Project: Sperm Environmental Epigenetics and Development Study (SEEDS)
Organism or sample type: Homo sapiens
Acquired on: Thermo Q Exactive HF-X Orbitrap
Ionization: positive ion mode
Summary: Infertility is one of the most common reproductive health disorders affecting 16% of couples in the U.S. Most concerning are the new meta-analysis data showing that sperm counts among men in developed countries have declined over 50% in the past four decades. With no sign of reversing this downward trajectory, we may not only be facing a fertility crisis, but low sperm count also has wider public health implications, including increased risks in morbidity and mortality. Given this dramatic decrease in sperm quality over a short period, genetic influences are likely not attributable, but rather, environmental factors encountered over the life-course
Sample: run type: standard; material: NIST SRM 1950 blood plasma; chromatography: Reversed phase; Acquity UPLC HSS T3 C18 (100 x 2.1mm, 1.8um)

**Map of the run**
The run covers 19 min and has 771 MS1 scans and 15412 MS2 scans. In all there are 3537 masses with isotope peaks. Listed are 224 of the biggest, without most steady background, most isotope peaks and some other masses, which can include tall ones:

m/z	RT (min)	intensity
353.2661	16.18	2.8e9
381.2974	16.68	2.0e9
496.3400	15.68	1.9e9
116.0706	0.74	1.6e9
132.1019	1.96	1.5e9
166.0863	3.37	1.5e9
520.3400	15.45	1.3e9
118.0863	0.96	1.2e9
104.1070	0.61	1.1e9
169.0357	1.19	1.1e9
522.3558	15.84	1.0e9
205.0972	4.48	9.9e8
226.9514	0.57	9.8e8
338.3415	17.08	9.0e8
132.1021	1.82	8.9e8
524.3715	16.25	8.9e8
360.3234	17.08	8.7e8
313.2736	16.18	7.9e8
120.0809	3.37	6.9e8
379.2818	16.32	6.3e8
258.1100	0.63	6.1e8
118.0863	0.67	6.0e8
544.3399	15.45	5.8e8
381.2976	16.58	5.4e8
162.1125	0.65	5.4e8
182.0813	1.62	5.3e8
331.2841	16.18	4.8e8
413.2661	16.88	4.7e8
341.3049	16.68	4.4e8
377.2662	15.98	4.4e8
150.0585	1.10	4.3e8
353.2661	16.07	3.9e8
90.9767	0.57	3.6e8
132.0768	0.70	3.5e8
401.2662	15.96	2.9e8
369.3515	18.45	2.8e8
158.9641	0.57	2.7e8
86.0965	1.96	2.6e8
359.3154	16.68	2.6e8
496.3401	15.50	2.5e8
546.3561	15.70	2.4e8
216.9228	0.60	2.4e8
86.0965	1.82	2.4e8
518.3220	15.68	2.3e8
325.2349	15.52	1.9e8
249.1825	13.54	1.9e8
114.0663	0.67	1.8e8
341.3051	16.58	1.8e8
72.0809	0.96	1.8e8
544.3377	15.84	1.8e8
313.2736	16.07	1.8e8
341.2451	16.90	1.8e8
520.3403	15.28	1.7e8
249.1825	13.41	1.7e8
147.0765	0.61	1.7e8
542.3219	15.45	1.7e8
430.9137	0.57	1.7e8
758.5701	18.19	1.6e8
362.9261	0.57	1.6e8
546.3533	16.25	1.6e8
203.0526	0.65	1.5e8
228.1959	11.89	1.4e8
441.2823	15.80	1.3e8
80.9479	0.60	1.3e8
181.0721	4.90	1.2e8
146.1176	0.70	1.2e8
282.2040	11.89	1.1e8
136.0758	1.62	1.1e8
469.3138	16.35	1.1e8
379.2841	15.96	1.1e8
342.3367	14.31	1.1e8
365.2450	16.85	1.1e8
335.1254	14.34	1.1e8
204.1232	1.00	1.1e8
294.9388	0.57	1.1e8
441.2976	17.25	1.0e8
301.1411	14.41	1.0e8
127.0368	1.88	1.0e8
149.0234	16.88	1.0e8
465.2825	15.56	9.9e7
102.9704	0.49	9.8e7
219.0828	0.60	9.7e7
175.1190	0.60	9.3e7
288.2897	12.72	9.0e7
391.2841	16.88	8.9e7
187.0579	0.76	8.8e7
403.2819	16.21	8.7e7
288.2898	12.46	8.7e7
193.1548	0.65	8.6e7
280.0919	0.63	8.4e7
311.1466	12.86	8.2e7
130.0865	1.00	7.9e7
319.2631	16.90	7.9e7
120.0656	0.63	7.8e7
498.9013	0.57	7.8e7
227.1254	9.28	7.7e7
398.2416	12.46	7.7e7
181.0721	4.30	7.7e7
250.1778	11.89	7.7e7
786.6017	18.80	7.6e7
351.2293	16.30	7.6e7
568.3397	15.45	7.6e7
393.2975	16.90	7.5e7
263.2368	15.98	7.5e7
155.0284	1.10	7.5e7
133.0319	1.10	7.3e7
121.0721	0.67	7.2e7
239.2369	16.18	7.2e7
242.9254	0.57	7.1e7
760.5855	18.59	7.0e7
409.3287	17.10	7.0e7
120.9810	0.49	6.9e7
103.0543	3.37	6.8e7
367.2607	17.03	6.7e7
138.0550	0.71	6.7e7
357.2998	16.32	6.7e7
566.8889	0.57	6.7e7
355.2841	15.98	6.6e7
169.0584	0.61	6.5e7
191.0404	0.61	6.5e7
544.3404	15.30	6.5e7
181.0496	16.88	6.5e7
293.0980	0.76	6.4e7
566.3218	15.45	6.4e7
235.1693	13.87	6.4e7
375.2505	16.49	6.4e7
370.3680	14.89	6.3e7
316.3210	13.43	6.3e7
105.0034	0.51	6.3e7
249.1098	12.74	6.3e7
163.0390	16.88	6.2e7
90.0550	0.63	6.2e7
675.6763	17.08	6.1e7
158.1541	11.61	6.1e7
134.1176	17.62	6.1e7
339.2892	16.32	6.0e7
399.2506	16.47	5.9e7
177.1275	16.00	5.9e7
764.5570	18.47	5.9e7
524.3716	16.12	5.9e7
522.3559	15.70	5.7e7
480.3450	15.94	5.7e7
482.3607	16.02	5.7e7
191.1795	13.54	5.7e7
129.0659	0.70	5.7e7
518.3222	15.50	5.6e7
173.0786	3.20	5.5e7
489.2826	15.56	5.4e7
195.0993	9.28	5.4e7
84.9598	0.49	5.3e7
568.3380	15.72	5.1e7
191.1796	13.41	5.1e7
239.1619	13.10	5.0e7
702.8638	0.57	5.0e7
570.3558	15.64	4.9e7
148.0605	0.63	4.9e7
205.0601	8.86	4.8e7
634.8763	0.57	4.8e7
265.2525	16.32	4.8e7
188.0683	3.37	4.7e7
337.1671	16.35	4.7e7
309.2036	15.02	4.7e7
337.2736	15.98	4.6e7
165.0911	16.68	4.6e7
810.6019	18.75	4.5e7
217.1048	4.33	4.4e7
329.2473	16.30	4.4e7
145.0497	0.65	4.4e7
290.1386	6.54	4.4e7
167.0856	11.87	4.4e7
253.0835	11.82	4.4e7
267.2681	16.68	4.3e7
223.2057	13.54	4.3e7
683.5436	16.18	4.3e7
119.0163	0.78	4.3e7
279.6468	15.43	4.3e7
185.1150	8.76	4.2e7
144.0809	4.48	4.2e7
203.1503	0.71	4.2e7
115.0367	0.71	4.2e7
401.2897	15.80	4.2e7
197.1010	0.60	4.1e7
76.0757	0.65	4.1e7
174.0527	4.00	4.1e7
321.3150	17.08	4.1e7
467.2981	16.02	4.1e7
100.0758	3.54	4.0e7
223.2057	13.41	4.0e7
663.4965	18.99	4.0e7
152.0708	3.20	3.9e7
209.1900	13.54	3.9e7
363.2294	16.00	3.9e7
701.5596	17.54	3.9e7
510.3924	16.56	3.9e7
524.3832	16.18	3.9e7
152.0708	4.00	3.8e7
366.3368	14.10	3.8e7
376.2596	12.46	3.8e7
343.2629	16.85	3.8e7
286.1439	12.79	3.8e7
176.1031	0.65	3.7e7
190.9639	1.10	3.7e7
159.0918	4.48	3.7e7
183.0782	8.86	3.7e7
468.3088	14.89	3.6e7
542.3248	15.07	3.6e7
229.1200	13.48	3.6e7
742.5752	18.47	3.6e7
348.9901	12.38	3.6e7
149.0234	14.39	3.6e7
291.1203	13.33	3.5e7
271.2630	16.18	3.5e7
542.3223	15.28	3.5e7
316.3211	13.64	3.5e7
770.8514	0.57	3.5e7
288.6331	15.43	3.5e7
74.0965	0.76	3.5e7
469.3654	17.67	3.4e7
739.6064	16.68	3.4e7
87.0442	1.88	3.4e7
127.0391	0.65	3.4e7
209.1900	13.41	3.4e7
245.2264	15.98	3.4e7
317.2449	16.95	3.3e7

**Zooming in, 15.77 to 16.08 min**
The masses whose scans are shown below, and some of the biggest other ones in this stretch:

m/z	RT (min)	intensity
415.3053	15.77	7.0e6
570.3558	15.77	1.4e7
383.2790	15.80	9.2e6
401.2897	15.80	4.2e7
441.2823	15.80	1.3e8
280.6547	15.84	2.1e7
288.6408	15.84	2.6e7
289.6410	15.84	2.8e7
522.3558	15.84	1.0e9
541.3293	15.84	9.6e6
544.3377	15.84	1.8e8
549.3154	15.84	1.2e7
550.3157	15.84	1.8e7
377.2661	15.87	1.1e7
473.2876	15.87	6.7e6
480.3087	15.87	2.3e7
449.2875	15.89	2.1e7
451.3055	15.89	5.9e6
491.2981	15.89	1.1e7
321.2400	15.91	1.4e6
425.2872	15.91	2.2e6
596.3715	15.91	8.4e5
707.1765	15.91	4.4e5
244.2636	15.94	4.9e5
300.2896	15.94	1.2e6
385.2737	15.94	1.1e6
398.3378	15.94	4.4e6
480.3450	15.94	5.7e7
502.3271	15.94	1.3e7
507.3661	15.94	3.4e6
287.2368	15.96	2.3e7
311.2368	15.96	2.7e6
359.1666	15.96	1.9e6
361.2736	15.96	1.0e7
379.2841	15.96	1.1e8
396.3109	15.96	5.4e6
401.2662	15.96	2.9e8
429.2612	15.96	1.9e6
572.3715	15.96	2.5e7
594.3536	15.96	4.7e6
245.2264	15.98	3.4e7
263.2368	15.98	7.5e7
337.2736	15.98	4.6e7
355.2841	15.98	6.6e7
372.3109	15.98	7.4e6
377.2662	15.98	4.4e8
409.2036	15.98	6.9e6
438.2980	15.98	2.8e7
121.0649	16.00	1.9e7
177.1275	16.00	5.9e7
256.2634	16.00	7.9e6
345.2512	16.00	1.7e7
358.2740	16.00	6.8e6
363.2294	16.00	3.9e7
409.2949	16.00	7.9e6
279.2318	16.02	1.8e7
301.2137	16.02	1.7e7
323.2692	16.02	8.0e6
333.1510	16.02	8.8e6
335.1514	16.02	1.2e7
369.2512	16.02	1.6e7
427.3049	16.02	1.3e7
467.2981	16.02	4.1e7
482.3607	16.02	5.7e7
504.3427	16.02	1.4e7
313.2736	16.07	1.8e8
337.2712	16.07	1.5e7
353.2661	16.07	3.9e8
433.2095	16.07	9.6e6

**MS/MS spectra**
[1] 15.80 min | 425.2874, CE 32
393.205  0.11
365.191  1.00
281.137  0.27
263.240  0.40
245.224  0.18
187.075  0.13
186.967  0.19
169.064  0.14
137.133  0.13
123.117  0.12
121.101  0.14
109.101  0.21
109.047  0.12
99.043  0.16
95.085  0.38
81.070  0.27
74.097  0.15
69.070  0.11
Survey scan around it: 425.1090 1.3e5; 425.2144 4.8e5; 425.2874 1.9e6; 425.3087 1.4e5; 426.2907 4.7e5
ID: Mass differences fit C6H12O6 to 245.224. Small ions: 137.133 C10H17+, 121.101 C9H13+, 95.085 C7H11+, 81.070 C6H9+, 74.097 C4H12N+.

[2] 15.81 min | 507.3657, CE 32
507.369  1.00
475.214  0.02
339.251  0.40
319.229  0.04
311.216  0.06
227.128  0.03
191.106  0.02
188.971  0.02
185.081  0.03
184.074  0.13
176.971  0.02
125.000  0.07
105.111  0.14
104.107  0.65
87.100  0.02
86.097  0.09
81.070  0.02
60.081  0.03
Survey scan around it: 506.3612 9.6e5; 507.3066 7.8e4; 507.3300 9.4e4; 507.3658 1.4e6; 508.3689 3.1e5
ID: Small ions: 104.107 C5H14NO+, 86.097 C5H12N+. Commonly read as 104.107 (choline), though other structures fit.

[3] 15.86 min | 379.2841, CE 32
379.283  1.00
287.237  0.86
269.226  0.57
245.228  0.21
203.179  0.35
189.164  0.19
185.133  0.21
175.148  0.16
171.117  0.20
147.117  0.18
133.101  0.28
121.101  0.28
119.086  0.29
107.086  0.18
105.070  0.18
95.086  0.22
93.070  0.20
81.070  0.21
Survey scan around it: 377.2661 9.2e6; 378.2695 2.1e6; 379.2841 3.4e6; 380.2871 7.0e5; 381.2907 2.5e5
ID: Ion C23H39O4+, likely [M+H]+ of C23H38O4; structure open. Likely class: Glycerolipids.

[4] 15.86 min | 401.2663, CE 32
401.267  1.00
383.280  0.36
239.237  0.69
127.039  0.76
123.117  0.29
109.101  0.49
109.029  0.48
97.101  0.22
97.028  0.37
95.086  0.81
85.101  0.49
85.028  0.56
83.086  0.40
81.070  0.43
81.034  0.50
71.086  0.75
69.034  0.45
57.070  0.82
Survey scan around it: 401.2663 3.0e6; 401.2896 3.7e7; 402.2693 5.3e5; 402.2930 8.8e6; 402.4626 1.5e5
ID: Comes out with scan 3, and the two masses fit one molecule, C23H38O4, as [M+H]+ there and [M+Na]+ here. Without that clue: Small ions: 127.039 C6H7O3+, 95.086 C7H11+, 85.028 C4H5O2+, 71.086 C5H11+, 57.070 C4H9+. Candidate ion formulas, none certain: C23H38NaO4+, score 0.83. Top candidate: [M+Na]+ of C23H38O4. The spectrum may be mixed.

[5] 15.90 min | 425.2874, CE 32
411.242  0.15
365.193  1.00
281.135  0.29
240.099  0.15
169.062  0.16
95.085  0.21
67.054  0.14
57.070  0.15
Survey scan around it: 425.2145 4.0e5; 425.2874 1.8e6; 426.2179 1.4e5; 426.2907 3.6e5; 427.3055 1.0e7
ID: Composition C22H42NaO6+; not identified further. Another ion of the same compound would help confirm this.

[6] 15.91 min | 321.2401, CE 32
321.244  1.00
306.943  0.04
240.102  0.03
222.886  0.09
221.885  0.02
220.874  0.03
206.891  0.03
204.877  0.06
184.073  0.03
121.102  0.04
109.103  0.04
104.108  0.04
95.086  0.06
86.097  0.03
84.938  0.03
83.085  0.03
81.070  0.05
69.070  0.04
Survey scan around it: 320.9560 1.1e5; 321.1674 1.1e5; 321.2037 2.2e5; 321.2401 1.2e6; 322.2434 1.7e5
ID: Small ions: 104.108 C5H14NO+, 95.086 C7H11+, 86.097 C5H12N+, 81.070 C6H9+, 69.070 C5H9+. Commonly read as 104.108 (choline), though other structures fit.

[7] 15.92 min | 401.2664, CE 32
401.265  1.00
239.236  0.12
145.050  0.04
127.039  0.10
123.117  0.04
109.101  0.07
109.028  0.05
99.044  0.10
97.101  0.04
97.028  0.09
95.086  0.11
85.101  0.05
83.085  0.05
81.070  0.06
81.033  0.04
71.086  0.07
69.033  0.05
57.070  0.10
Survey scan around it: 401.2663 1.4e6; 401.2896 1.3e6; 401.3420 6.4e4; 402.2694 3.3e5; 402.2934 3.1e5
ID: Comes out with scan 3, and together they fit one molecule, C23H38O4, as [M+H]+ there and [M+Na]+ here. Without that clue: Small ions: 127.039 C6H7O3+, 99.044 C5H7O2+, 97.028 C5H5O2+, 95.086 C7H11+, 57.070 C4H9+.

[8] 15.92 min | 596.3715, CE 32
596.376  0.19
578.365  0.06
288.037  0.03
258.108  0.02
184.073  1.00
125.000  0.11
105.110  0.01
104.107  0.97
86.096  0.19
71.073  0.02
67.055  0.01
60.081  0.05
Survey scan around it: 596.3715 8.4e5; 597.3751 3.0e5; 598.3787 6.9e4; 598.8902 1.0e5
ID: Level 3: LPC 24:6 | C32H54NO7P | [M+H]+.

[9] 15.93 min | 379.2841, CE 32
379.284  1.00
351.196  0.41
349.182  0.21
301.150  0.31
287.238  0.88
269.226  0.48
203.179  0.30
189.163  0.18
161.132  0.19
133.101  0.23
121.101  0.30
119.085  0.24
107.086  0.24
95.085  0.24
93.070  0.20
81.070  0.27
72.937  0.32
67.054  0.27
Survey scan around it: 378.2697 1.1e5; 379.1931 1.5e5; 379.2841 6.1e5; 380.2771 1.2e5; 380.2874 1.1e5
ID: Ion C23H39O4+, likely [M+H]+ of C23H38O4; structure open.

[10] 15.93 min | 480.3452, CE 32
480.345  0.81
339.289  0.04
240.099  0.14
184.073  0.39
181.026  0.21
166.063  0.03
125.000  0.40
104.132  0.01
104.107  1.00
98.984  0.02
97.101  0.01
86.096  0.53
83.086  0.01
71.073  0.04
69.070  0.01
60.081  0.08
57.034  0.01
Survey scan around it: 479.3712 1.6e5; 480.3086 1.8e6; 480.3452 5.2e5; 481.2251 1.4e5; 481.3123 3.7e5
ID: Composition C24H51NO6P+; not identified further. Likely class: Glycerophospholipids.

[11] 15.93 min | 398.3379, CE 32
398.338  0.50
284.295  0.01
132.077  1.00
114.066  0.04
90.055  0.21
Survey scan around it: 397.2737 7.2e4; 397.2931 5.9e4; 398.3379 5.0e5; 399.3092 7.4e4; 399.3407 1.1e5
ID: Ion C22H44N3O3+, likely [M+H]+ of C22H43N3O3; structure open. Likely class: Carboxylic acids and derivatives.
Candidates for C22H43N3O3 [M+H]+, with the chance of each:
- 10% 2-[methyl-(N-octadecanoylcarbamimidoyl)amino]acetic acid, CCCCCCCCCCCCCCCCCC(=O)NC(=N)N(C)CC(=O)O
- 90% something else

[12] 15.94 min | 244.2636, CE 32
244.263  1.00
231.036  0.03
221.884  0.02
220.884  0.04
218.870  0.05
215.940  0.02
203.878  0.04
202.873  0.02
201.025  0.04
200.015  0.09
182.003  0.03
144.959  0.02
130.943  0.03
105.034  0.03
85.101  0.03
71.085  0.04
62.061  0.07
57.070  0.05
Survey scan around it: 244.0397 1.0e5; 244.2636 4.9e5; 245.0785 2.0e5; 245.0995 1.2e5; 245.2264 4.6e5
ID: Ion C15H34NO+, likely [M+H]+ of C15H33NO; structure open.

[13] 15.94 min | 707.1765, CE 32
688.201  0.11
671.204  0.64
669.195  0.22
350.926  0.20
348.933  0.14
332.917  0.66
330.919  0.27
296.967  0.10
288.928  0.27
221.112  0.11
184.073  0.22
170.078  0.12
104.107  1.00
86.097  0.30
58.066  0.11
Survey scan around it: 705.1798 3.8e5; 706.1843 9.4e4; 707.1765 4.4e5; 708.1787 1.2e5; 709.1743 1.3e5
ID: Small ions: 104.107 C5H14NO+, 86.097 C5H12N+. Commonly read as 104.107 (choline), though other structures fit.

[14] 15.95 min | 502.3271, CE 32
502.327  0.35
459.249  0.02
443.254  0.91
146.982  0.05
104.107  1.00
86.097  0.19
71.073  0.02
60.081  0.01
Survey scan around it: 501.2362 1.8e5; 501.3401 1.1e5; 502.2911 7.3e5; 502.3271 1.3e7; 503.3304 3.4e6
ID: Mass differences fit C3H9N to 443.254. Ion C24H50NNaO6P+, likely [M+Na]+ of C24H50NO6P; structure open. Likely class: Glycerophospholipids.

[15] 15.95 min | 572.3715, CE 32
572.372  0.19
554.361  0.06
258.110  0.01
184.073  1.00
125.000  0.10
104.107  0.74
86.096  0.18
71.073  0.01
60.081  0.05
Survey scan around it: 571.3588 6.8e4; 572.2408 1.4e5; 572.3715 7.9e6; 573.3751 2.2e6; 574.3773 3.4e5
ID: [M+H]+ of LPC 22:4, C30H54NO7P (rule-based lipid annotation). The chain is known only by its carbons and double bonds.

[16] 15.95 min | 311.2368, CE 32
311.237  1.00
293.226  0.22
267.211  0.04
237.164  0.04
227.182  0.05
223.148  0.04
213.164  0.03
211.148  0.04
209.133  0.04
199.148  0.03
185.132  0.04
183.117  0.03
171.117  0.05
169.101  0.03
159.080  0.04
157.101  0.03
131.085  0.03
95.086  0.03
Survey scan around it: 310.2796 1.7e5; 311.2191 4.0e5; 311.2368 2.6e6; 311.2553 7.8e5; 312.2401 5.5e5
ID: Composition C22H31O+; not identified further.

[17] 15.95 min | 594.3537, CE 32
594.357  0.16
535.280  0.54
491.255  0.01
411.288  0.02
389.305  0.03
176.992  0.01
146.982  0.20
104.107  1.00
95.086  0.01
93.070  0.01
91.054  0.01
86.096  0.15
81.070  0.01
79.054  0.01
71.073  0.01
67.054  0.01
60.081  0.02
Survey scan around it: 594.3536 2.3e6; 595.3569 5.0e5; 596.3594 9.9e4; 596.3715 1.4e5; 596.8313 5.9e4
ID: Comes out with scan 15, and the two masses fit one molecule, C30H54NO7P, as [M+H]+ there and [M+Na]+ here. Mass differences fit C3H9N to 535.280. A weak lead: LPC 22:4, C30H54NO7P, [M+Na]+.

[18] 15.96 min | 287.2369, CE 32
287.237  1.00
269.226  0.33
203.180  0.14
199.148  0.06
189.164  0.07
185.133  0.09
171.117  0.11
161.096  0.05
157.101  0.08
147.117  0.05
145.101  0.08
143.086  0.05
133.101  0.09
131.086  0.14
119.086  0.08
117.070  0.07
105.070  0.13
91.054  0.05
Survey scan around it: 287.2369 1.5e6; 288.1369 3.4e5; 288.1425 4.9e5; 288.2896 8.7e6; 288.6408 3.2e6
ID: Elutes with scan 3, which has this ion among its fragments, so it may be a piece formed before the scan. Going by this scan only: Composition C20H31O+; not identified further.

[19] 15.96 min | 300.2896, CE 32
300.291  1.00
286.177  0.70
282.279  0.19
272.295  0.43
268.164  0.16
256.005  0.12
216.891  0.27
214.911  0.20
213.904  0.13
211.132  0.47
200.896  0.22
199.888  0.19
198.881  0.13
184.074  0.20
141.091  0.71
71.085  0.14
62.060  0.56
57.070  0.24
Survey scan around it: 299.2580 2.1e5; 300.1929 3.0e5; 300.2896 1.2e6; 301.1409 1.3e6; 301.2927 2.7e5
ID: NAE 16:0, C18H37NO2, [M+H]+; N-acylethanolamine by its class-specific fragments.

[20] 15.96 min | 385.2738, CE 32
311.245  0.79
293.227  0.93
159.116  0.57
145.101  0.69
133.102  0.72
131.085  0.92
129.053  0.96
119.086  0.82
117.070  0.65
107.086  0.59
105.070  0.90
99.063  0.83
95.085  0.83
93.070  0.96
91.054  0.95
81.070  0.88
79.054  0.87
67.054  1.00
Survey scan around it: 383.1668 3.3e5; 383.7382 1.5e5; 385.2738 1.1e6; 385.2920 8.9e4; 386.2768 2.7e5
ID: A weak lead: MG 22:6, C25H38O4, [M+H-H2O]+.

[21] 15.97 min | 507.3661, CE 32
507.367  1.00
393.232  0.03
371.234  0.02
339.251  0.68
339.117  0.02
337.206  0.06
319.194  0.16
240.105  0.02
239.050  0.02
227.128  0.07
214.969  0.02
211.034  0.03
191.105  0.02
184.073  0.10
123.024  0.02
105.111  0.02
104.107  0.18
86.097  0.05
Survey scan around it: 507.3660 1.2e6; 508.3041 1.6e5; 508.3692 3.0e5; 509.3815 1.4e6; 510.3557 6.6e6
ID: Tentative composition C28H52NaO6+. The call may need more than this one scan.

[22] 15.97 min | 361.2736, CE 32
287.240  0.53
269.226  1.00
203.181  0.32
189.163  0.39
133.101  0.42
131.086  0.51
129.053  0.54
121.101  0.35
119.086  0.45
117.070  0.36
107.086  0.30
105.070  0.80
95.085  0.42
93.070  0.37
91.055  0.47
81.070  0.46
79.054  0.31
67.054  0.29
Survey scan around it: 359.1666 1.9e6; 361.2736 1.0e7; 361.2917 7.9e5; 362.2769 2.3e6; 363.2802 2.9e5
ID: Comes out with scan 3, and together they fit one molecule, C23H38O4, as [M+H]+ there and [M+H-H2O]+ here. Without that clue: Small ions: 131.086 C10H11+, 119.086 C9H11+, 105.070 C8H9+, 91.055 C7H7+, 81.070 C6H9+. Commonly read as 91.055 (benzyl or tropylium), though other structures fit.

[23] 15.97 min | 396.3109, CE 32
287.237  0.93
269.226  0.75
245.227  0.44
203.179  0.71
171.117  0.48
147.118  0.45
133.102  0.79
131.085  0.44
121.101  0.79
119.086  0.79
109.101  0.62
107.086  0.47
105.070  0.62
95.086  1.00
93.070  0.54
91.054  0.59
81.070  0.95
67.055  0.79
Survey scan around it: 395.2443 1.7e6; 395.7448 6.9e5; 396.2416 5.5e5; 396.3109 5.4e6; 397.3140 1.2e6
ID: Elutes with scan 3, and together they fit one molecule, C23H38O4, as [M+H]+ there and [M+NH4]+ here. Likely the lipid MG 20:4 (C23H38O4, [M+NH4]+).

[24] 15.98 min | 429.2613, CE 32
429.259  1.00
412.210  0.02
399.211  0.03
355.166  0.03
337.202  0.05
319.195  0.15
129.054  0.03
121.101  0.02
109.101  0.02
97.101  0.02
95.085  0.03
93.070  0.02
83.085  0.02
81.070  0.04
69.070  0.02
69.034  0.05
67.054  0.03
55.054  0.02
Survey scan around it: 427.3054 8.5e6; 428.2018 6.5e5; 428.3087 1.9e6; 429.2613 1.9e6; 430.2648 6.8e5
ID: Small ions: 129.054 C6H9O3+, 95.085 C7H11+, 81.070 C6H9+, 69.034 C4H5O+, 67.054 C5H7+.

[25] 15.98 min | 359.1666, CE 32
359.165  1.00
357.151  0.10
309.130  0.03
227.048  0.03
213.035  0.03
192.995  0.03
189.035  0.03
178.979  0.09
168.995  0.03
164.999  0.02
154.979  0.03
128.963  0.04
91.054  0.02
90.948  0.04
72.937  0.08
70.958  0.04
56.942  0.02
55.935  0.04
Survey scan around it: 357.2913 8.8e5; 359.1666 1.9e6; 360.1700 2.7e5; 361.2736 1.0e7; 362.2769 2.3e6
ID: Probably not a sample metabolite as such: iron adduct ion, FeC17H34NOCl+.

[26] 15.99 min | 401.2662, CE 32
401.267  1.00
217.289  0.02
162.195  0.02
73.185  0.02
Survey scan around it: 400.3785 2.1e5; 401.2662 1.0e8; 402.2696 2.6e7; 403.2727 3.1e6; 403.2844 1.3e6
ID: Comes out with scan 23, and together they fit one molecule, C23H38O4, as [M+NH4]+ there and [M+Na]+ here. So this ion is probably C23H38NaO4+.

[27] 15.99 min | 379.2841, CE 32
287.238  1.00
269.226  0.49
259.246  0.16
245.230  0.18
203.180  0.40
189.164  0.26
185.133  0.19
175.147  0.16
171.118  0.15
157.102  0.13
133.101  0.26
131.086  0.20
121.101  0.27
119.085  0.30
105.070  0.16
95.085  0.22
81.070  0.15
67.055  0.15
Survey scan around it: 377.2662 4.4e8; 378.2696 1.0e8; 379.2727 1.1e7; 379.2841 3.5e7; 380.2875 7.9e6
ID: Appears at about the same time as scan 23, and together they fit one molecule, C23H38O4, as [M+NH4]+ there and [M+H]+ here. From this scan alone: Small ions: 133.101 C10H13+, 131.086 C10H11+, 121.101 C9H13+, 119.085 C9H11+, 95.085 C7H11+.

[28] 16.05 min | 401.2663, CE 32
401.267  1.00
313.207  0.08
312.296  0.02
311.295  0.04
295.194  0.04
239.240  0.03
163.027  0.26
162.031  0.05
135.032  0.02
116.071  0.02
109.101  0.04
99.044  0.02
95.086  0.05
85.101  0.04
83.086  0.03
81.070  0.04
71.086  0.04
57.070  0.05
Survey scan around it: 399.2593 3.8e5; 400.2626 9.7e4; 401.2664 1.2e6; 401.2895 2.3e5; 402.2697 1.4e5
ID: Comes out with scan 23, and the two masses fit one molecule, C23H38O4, as [M+NH4]+ there and [M+Na]+ here. The ion is then C23H38NaO4+.

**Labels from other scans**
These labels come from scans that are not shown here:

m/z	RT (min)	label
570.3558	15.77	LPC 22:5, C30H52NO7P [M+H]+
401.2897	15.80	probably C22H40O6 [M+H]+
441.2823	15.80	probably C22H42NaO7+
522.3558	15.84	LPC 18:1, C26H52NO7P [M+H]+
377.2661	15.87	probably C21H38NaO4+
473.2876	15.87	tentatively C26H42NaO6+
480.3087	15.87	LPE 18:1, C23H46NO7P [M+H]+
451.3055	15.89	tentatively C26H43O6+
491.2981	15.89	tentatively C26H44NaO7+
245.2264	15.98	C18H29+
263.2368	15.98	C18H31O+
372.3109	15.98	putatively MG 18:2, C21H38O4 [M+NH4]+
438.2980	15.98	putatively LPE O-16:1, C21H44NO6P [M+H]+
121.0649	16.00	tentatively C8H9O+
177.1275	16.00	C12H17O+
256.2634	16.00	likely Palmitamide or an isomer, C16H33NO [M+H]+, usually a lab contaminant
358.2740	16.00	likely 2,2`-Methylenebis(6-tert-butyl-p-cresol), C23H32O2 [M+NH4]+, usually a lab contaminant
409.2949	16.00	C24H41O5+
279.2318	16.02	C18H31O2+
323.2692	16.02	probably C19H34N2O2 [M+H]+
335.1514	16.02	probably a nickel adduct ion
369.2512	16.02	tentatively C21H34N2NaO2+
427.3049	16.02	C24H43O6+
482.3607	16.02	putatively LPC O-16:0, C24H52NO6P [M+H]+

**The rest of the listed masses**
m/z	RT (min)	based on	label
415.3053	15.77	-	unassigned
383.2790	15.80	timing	probably [M+H-H2O]+ of the molecule that gives 401.2897 (C22H40O6)
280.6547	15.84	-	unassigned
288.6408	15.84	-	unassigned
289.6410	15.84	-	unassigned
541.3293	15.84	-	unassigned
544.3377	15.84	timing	probably [M+Na]+ of the molecule that gives 522.3558 (LPC 18:1)
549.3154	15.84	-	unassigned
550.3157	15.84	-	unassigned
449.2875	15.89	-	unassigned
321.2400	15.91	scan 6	unassigned
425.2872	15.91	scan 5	probably C22H42NaO6+
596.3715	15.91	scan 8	LPC 24:6, C32H54NO7P [M+H]+
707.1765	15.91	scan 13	unassigned
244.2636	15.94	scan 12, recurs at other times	probably C15H33NO [M+H]+ (perhaps background, or a peak's tail)
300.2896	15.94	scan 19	NAE 16:0, C18H37NO2 [M+H]+
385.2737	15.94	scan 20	tentatively MG 22:6, C25H38O4 [M+H-H2O]+
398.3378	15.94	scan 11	probably C22H43N3O3 [M+H]+
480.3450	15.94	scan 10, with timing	probably [M+H]+ of the molecule that gives 502.3271 (C24H50NO6P)
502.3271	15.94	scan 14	probably C24H50NO6P [M+Na]+
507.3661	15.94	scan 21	tentatively C28H52NaO6+
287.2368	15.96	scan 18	C20H31O+
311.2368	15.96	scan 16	C22H31O+
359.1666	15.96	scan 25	probably an iron adduct ion
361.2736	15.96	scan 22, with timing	probably [M+H-H2O]+ of the molecule that gives 396.3109 (likely MG 20:4)
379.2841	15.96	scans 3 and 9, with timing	probably [M+H]+ of the molecule that gives 396.3109 (likely MG 20:4)
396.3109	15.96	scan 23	likely MG 20:4, C23H38O4 [M+NH4]+
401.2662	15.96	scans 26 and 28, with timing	probably [M+Na]+ of the molecule that gives 396.3109 (likely MG 20:4)
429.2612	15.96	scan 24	unassigned
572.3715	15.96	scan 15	LPC 22:4, C30H54NO7P [M+H]+
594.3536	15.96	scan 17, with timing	probably [M+Na]+ of the molecule that gives 572.3715 (LPC 22:4)
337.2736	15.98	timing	probably [M+H-H2O]+ of the molecule that gives 372.3109 (putatively MG 18:2)
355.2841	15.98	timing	probably [M+H]+ of the molecule that gives 372.3109 (putatively MG 18:2)
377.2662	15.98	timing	probably [M+Na]+ of the molecule that gives 372.3109 (putatively MG 18:2)
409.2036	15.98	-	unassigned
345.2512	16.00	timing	probably [M+Na]+ of the molecule that gives 323.2692 (C19H34N2O2)
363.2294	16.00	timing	probably [M+Na]+ of the molecule that gives 358.2740 (likely 2,2`-Methylenebis(6-tert-butyl-p-cresol)), usually a lab contaminant
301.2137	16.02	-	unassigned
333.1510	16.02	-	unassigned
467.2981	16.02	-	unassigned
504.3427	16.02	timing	probably [M+Na]+ of the molecule that gives 482.3607 (putatively LPC O-16:0)
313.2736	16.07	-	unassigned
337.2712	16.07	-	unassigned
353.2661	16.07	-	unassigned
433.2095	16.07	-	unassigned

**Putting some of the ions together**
- At 15.80 min, 2 masses probably come from one molecule, C22H40O6: 401.2897 [M+H]+ and 383.2790 [M+H-H2O]+.
- At 15.84 min, 2 masses probably come from one molecule, LPC 18:1 (C26H52NO7P): 522.3558 [M+H]+ and 544.3377 [M+Na]+.
- At 15.94 min, 2 masses probably come from one molecule, C24H50NO6P: 502.3271 [M+Na]+ and 480.3450 [M+H]+.
- At 15.96 min, 2 masses probably come from one molecule, LPC 22:4 (C30H54NO7P): 572.3715 [M+H]+ and 594.3536 [M+Na]+.
- At 15.96 min, 4 masses probably come from one molecule, likely MG 20:4 (C23H38O4): 396.3109 [M+NH4]+, 379.2841 [M+H]+, 401.2662 [M+Na]+ and 361.2736 [M+H-H2O]+.
- At 15.98 min, 4 masses probably come from one molecule, putatively MG 18:2 (C21H38O4): 372.3109 [M+NH4]+, 355.2841 [M+H]+, 377.2662 [M+Na]+ and 337.2736 [M+H-H2O]+.
- At 16.00 min, 2 masses probably come from one molecule, likely 2,2`-Methylenebis(6-tert-butyl-p-cresol) (C23H32O2), usually a lab contaminant: 358.2740 [M+NH4]+ and 363.2294 [M+Na]+.
- At 16.02 min, 2 masses probably come from one molecule, putatively LPC O-16:0 (C24H52NO6P): 482.3607 [M+H]+ and 504.3427 [M+Na]+.
- At 16.02 min, 2 masses probably come from one molecule, C19H34N2O2: 323.2692 [M+H]+ and 345.2512 [M+Na]+.